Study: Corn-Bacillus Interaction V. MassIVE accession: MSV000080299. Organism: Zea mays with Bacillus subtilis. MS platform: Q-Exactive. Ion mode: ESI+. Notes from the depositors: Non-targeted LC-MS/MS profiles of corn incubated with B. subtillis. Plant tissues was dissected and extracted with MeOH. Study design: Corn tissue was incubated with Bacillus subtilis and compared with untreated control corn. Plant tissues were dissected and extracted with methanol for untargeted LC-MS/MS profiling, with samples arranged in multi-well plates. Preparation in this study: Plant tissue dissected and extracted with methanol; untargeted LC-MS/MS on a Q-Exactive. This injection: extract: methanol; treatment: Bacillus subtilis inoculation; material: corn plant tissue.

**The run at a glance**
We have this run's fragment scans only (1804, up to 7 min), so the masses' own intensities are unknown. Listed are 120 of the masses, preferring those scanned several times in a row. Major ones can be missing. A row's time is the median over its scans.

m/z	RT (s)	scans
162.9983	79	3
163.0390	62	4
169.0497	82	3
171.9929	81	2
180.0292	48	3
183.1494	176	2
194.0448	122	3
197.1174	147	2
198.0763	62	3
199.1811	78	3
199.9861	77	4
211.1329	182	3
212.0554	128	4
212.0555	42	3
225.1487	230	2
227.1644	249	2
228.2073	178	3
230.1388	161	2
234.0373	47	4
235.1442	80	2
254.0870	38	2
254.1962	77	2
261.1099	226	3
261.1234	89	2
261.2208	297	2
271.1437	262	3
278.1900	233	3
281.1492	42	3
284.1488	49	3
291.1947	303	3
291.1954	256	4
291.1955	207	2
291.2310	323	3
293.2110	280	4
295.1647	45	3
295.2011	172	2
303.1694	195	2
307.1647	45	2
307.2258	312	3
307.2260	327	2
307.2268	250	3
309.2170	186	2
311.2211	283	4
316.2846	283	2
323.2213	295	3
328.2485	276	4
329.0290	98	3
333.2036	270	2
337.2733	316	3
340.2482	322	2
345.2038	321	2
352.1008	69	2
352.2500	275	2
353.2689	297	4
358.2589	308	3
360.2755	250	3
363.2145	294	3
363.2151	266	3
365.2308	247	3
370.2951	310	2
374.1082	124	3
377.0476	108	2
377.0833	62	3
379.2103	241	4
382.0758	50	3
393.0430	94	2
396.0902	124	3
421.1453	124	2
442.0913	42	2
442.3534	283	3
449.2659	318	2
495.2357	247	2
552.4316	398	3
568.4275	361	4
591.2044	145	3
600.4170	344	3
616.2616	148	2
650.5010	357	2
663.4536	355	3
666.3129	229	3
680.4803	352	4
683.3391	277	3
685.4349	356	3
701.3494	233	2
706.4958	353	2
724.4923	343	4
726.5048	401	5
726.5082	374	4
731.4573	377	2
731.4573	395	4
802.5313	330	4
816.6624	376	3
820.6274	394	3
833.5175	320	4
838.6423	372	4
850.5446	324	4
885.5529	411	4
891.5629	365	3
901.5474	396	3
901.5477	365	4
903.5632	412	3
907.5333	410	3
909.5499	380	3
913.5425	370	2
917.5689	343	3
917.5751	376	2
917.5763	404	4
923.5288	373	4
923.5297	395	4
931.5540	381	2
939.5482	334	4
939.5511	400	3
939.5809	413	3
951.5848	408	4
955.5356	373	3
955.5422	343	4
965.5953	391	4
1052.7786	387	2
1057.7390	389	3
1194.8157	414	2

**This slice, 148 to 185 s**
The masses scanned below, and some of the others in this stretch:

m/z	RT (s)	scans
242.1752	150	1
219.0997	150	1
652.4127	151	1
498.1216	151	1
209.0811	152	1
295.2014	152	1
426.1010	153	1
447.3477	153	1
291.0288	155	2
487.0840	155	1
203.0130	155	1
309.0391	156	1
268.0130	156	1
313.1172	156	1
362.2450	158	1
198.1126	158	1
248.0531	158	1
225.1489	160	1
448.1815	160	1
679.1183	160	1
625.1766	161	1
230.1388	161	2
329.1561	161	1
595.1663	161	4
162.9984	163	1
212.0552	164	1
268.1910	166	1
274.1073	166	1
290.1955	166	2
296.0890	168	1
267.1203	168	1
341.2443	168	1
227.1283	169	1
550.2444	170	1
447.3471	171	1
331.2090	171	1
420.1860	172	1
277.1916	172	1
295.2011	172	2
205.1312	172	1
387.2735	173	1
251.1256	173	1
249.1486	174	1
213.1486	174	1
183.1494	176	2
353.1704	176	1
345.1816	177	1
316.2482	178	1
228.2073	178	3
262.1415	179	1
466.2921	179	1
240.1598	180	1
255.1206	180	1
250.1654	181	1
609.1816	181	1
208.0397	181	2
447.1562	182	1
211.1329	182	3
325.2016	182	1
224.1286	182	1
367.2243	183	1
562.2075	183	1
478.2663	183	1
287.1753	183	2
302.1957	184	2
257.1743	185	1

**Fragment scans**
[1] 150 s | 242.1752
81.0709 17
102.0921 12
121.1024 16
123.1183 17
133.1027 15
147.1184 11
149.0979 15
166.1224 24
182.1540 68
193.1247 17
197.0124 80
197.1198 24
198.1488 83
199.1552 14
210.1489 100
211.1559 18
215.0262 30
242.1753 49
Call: Ion C13H24NO3+, likely [M+H]+ of C13H23NO3; structure open.
Peak assignments: 242.1753: precursor; 210.1489: C12H20NO2+ loss of CH4O; 198.1488: C11H20NO2+ loss of C2H4O; 182.1540: C11H20NO+ loss of C2H4O2; 166.1224: C10H16NO+ loss of C3H8O2; 102.0921: C5H12NO+; 81.0709: C6H9+

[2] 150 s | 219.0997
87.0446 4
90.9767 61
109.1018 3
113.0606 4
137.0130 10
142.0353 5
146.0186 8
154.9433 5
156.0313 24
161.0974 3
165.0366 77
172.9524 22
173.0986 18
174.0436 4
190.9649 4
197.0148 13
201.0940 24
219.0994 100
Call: Ion formula C11H16NaO3+; adduct and structure open. This ion alone may not settle the call. Some main peaks are unassigned, so the spectrum may be mixed.

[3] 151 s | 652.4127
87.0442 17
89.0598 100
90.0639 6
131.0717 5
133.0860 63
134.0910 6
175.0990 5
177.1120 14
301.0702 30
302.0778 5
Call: C28H58O15, [M+NH4]+: HO-PEG14-OH or an isomer (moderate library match). OCCOCCOCCOCCOCCOCCOCCOCCOCCOCCOCCOCCOCCOCCO.
Peak assignments: 177.1120: C8H17O4+; 133.0860: C6H13O3+; 89.0598: C4H9O2+; 87.0442: C4H7O2+

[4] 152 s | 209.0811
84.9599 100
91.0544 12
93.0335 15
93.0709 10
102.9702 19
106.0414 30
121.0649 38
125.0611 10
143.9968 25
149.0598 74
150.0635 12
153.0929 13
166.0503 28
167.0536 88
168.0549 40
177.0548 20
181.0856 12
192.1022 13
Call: Ion formula C11H13O4+; adduct and structure open. Some main peaks are unassigned, so the spectrum may be mixed.

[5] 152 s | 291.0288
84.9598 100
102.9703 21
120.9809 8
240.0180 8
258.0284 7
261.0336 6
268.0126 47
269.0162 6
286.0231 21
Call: Reads as calcium adduct ion (CaC11H11N2O5+).

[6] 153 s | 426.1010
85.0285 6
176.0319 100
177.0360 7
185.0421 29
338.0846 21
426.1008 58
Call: Ion C16H21NNaO11+, likely [M+Na]+ of C16H21NO11; structure open.
Peak assignments: 426.1008: precursor; 338.0846: C13H17NNaO8+ loss of C3H4O3; 185.0421: C6H10NaO5+; 176.0319: C7H7NNaO3+; 85.0285: C4H5O2+

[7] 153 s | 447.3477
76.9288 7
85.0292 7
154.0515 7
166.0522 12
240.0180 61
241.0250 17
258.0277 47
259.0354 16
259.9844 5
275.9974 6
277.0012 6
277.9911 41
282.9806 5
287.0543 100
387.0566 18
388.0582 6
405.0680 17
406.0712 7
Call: Tentative composition C28H47O4+. A better scan would help confirm this. Some main peaks are unassigned, so the spectrum may be mixed.

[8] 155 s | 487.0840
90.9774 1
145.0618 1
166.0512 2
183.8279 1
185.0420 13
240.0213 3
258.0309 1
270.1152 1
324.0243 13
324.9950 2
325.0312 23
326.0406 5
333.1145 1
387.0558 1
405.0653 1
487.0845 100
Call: Tentatively Hyperoside, O=c1c(OC2OC(CO)C(O)C(O)C2O)c(-c2ccc(O)c(O)c2)oc2cc(O)cc(O)c12 or a related isomer (C21H20O12, [M+Na]+). Likely class: Flavonoids.
Peak assignments: 487.0845: precursor; 325.0312: C15H10NaO7+; 324.0243: C15H9NaO7+•; 185.0420: C6H10NaO5+; 145.0618: C8H10NaO+

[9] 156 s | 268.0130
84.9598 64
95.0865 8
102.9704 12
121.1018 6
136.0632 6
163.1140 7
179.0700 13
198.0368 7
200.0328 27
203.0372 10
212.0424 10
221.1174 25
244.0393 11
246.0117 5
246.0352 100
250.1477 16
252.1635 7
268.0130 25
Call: No formula scored well. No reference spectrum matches.

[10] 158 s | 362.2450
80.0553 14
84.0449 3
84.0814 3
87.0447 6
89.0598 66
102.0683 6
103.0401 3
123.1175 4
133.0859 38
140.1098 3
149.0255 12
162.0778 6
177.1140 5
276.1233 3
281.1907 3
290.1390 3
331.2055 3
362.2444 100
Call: By mass alone: 123.1175 C9H15+, 89.0598 C4H9O2+, 87.0447 C4H7O2+. Commonly read as 89.0598 (polyethylene glycol unit), though other structures fit. Ranked ion formulas (unconfirmed): C18H37NO4P+, score 0.09. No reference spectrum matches.

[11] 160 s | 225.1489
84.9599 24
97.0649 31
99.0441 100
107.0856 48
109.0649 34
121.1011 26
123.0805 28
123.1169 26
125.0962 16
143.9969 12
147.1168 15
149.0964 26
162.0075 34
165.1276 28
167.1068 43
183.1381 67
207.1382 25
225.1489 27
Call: Ion C13H21O3+, likely [M+H]+ of C13H20O3; structure open.
Peak assignments: 225.1489: precursor; 207.1382: C13H19O2+ loss of H2O; 183.1381: C11H19O2+ loss of C2H2O; 167.1068: C10H15O2+ loss of C3H6O; 165.1276: C11H17O+ loss of C2H4O2; 149.0964: C10H13O+ loss of C3H8O2; 147.1168: C11H15+ loss of C2H6O3; 125.0962: C8H13O+; 123.1169: C9H15+; 123.0805: C8H11O+; 121.1011: C9H13+; 109.0649: C7H9O+; 107.0856: C8H11+; 99.0441: C5H7O2+; 97.0649: C6H9O+

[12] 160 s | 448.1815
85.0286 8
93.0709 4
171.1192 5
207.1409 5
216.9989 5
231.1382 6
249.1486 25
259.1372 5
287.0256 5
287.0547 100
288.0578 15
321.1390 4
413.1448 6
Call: By mass alone: 85.0286 C4H5O2+. No formula scored well. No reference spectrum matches.

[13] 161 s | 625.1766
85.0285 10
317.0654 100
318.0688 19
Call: Level 2: isorhamnetin-3-O-rutinoside | C28H32O16 | [M+H]+ | COc1cc(-c2oc3cc(O)cc(O)c3c(=O)c2OC2OC(COC3OC(C)C(O)C(O)C3O)C(O)C(O)C2O)ccc1O Ambiguous: Isorhamnetin 3-O-neohesperidoside (COc1cc(-c2oc3cc(O)cc(O)c3c(=O)c2OC2OC(CO)C(O)C(O)C2OC2OC(C)C(O)C(O)C2O)ccc1O) fits too. Class: Flavonoids.
Peak assignments: 317.0654: C16H13O7+; 85.0285: C4H5O2+

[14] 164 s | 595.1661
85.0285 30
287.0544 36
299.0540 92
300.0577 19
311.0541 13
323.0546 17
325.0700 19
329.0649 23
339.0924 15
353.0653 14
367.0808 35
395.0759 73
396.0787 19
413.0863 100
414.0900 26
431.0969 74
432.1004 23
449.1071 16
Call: Ion formula C27H31O15+; adduct and structure open.
Peak assignments: 449.1071: C21H21O11+; 431.0969: C21H19O10+; 413.0863: C21H17O9+; 367.0808: C20H15O7+; 353.0653: C19H13O7+; 339.0924: C12H19O11+; 329.0649: C17H13O7+; 325.0700: C18H13O6+; 323.0546: C18H11O6+; 311.0541: C17H11O6+; 299.0540: C16H11O6+; 287.0544: C15H11O6+; 85.0285: C4H5O2+

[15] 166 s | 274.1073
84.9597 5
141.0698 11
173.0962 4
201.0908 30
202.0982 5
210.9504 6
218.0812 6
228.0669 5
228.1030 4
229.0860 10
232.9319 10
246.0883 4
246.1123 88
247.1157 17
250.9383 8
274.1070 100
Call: Ion C15H16NO4+, likely [M+H]+ of C15H15NO4; structure open.
Peak assignments: 274.1070: precursor; 246.1123: C14H16NO3+ loss of CO; 229.0860: C14H13O3+ loss of CH3NO; 228.1030: C14H14NO2+ loss of CH2O2; 228.0669: C13H10NO3+ loss of C2H6O; 218.0812: C12H12NO3+ loss of C3H4O; 201.0908: C13H13O2+ loss of C2H3NO2; 173.0962: C12H13O+; 141.0698: C11H9+

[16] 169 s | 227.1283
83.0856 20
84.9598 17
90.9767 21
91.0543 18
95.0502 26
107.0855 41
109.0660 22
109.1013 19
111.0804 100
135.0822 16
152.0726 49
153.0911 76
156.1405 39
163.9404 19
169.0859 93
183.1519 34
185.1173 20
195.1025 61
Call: Ion C12H19O4+, likely [M+H]+ of C12H18O4; structure open. Likely class: Keto acids and derivatives.
Peak assignments: 195.1025: C11H15O3+ loss of CH4O; 185.1173: C10H17O3+ loss of C2H2O; 169.0859: C9H13O3+ loss of C3H6O; 153.0911: C9H13O2+ loss of C3H6O2; 111.0804: C7H11O+; 109.1013: C8H13+; 107.0855: C8H11+; 95.0502: C6H7O+; 91.0543: C7H7+; 83.0856: C6H11+

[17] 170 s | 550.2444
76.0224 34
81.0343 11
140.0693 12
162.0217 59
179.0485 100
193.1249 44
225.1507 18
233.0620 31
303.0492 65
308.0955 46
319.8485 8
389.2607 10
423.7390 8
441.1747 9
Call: Ion C23H40N3O10S+, likely [M+H]+ of C23H39N3O10S; structure open. Likely class: Carboxylic acids and derivatives.
Peak assignments: 441.1747: C21H29O10+; 308.0955: C11H18NO9+; 303.0492: C7H15N2O9S+; 225.1507: C16H19N+•; 193.1249: C9H21O2S+; 162.0217: C5H8NO3S+; 81.0343: C5H5O+; 76.0224: C2H6NS+

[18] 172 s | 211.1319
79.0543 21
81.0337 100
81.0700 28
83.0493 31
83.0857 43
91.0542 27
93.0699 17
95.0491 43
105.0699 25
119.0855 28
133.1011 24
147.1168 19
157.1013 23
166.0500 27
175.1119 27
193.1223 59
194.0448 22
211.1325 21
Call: Ion formula C12H19O3+; adduct and structure open.
Peak assignments: 211.1325: precursor; 193.1223: C12H17O2+ loss of H2O; 175.1119: C12H15O+ loss of 2 H2O; 157.1013: C12H13+ loss of 3 H2O; 147.1168: C11H15+ loss of CH2O2 + H2O; 133.1011: C10H13+ loss of C2H6O3; 119.0855: C9H11+ loss of C3H8O3; 105.0699: C8H9+; 95.0491: C6H7O+; 93.0699: C7H9+; 91.0542: C7H7+; 83.0857: C6H11+; 83.0493: C5H7O+; 81.0700: C6H9+; 81.0337: C5H5O+; 79.0543: C6H7+
Ranked candidates for C12H18O3 [M+H]+: 2-furan-octanoic acid, O=C(O)CCCCCCCc1ccco1 (41%); other (59%)

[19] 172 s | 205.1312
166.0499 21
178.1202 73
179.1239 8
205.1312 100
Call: Ion formula C10H18N2NaO+; adduct and structure open.
Peak assignments: 205.1312: precursor; 178.1202: C9H17NNaO+ loss of HCN

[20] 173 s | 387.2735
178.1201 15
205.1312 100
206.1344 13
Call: Ion formula C20H36N4NaO2+; adduct and structure open.
Peak assignments: 205.1312: C10H18N2NaO+; 178.1201: C9H17NNaO+

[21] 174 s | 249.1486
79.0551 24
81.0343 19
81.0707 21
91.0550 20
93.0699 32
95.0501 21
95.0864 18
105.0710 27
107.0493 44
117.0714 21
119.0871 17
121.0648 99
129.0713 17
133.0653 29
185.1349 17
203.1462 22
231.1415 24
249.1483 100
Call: Ion formula C15H21O3+; adduct and structure open.
Peak assignments: 249.1483: precursor; 133.0653: C9H9O+; 121.0648: C8H9O+; 107.0493: C7H7O+; 95.0864: C7H11+; 95.0501: C6H7O+; 93.0699: C7H9+; 91.0550: C7H7+; 81.0707: C6H9+; 81.0343: C5H5O+; 79.0551: C6H7+

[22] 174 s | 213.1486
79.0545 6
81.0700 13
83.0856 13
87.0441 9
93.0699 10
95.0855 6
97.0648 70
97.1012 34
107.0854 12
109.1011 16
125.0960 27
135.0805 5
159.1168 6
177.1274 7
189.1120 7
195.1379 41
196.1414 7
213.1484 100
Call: Ion formula C12H21O3+; adduct and structure open.
Peak assignments: 213.1484: precursor; 195.1379: C12H19O2+ loss of H2O; 177.1274: C12H17O+ loss of 2 H2O; 159.1168: C12H15+ loss of 3 H2O; 135.0805: C9H11O+; 125.0960: C8H13O+ loss of C4H8O2; 109.1011: C8H13+; 107.0854: C8H11+; 97.1012: C7H13+; 97.0648: C6H9O+; 95.0855: C7H11+; 93.0699: C7H9+; 87.0441: C4H7O2+; 83.0856: C6H11+; 81.0700: C6H9+; 79.0545: C6H7+

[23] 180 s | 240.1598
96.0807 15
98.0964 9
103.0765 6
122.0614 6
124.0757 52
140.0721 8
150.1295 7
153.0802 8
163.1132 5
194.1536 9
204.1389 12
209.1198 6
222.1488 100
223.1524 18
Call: Ion C13H22NO3+, likely [M+H]+ of C13H21NO3; structure open.
Peak assignments: 222.1488: C13H20NO2+ loss of H2O; 204.1389: C13H18NO+ loss of 2 H2O; 194.1536: C12H20NO+ loss of CH2O2; 124.0757: C7H10NO+; 98.0964: C6H12N+; 96.0807: C6H10N+

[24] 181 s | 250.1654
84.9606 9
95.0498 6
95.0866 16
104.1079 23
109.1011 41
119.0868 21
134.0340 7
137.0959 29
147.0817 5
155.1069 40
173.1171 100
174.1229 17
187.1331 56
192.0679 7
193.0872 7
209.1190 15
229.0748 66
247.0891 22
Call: Ion formula C11H24NO5+; adduct and structure open.
Peak assignments: 187.1331: C10H19O3+ loss of CH5NO2; 173.1171: C9H17O3+ loss of C2H7NO2; 155.1069: C9H15O2+; 137.0959: C9H13O+; 109.1011: C8H13+; 95.0866: C7H11+; 95.0498: C6H7O+

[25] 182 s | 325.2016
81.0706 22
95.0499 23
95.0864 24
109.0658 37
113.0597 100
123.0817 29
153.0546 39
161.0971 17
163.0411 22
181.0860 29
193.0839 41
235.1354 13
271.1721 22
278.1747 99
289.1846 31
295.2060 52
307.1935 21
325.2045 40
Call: Tentative composition C18H29O5+.

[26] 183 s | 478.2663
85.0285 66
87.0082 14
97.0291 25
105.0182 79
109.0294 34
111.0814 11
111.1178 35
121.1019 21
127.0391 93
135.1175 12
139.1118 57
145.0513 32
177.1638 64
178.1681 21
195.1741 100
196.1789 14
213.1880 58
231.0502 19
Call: Ion formula C22H40NO10+; adduct and structure open.
Peak assignments: 231.0502: C9H11O7+; 195.1741: C13H23O+; 177.1638: C13H21+; 139.1118: C9H15O+; 135.1175: C10H15+; 127.0391: C6H7O3+; 121.1019: C9H13+; 111.1178: C8H15+; 111.0814: C7H11O+; 109.0294: C6H5O2+; 105.0182: C3H5O4+; 97.0291: C5H5O2+; 87.0082: C3H3O3+; 85.0285: C4H5O2+

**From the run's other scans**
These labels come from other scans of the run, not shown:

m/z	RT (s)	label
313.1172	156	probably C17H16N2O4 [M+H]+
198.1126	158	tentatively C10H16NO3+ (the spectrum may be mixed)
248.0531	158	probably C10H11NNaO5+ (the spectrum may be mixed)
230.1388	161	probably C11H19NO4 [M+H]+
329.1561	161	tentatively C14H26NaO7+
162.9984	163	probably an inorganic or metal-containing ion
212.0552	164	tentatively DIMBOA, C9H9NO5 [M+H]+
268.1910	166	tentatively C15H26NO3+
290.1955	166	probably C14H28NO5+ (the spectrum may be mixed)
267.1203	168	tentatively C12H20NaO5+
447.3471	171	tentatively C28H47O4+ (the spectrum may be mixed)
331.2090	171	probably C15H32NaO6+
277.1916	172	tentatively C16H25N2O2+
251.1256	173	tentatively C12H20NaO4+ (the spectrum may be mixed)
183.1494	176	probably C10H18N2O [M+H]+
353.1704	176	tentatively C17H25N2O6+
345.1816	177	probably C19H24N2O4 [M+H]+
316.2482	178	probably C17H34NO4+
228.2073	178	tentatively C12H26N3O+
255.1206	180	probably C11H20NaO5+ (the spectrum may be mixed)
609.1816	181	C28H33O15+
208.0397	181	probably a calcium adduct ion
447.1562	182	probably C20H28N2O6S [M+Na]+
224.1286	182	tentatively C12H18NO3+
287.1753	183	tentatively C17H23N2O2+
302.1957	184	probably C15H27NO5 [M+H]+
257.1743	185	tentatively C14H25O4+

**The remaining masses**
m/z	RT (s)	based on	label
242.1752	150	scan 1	probably C13H23NO3 [M+H]+
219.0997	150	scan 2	probably C11H16NaO3+ (the spectrum may be mixed)
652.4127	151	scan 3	tentatively HO-PEG14-OH or an isomer, C28H58O15 [M+NH4]+, usually a lab contaminant
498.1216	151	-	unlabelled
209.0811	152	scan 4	probably C11H13O4+ (the spectrum may be mixed)
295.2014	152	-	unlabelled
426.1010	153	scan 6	probably C16H21NO11 [M+Na]+
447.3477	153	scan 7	tentatively C28H47O4+ (the spectrum may be mixed)
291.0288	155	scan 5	probably a calcium adduct ion
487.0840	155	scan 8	tentatively Hyperoside or an isomer, C21H20O12 [M+Na]+
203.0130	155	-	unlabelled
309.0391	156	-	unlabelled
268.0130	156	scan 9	unlabelled
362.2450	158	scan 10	unlabelled
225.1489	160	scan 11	probably C13H20O3 [M+H]+
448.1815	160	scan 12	unlabelled
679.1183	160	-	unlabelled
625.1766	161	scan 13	putatively isorhamnetin-3-O-rutinoside or an isomer, C28H32O16 [M+H]+
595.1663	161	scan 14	C27H31O15+
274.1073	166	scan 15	probably C15H15NO4 [M+H]+
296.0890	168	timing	probably [M+Na]+ of the molecule that gives 274.1073 (C15H15NO4)
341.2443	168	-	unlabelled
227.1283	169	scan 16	probably C12H18O4 [M+H]+
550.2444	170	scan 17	probably C23H39N3O10S [M+H]+
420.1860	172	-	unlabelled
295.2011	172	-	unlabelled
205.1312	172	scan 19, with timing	probably [M+Na]+ of the molecule that gives 183.1494 (C10H18N2O)
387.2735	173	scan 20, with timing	probably [2M+Na]+ of the molecule that gives 183.1494 (C10H18N2O)
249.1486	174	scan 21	C15H21O3+
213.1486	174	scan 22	C12H21O3+
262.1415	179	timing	probably [M+Na]+ of the molecule that gives 240.1598 (C13H21NO3)
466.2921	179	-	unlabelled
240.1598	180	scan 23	probably C13H21NO3 [M+H]+
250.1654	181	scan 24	C11H24NO5+
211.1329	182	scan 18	C12H19O3+
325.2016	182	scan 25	tentatively C18H29O5+
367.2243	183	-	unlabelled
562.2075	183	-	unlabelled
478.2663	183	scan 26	C22H40NO10+

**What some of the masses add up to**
- At 166 s, 2 masses probably come from one molecule, C15H15NO4: 274.1073 [M+H]+ and 296.0890 [M+Na]+.
- At 176 s, 3 masses probably come from one molecule, C10H18N2O: 183.1494 [M+H]+, 205.1312 [M+Na]+ and 387.2735 [2M+Na]+.
- At 180 s, 2 masses probably come from one molecule, C13H21NO3: 240.1598 [M+H]+ and 262.1415 [M+Na]+.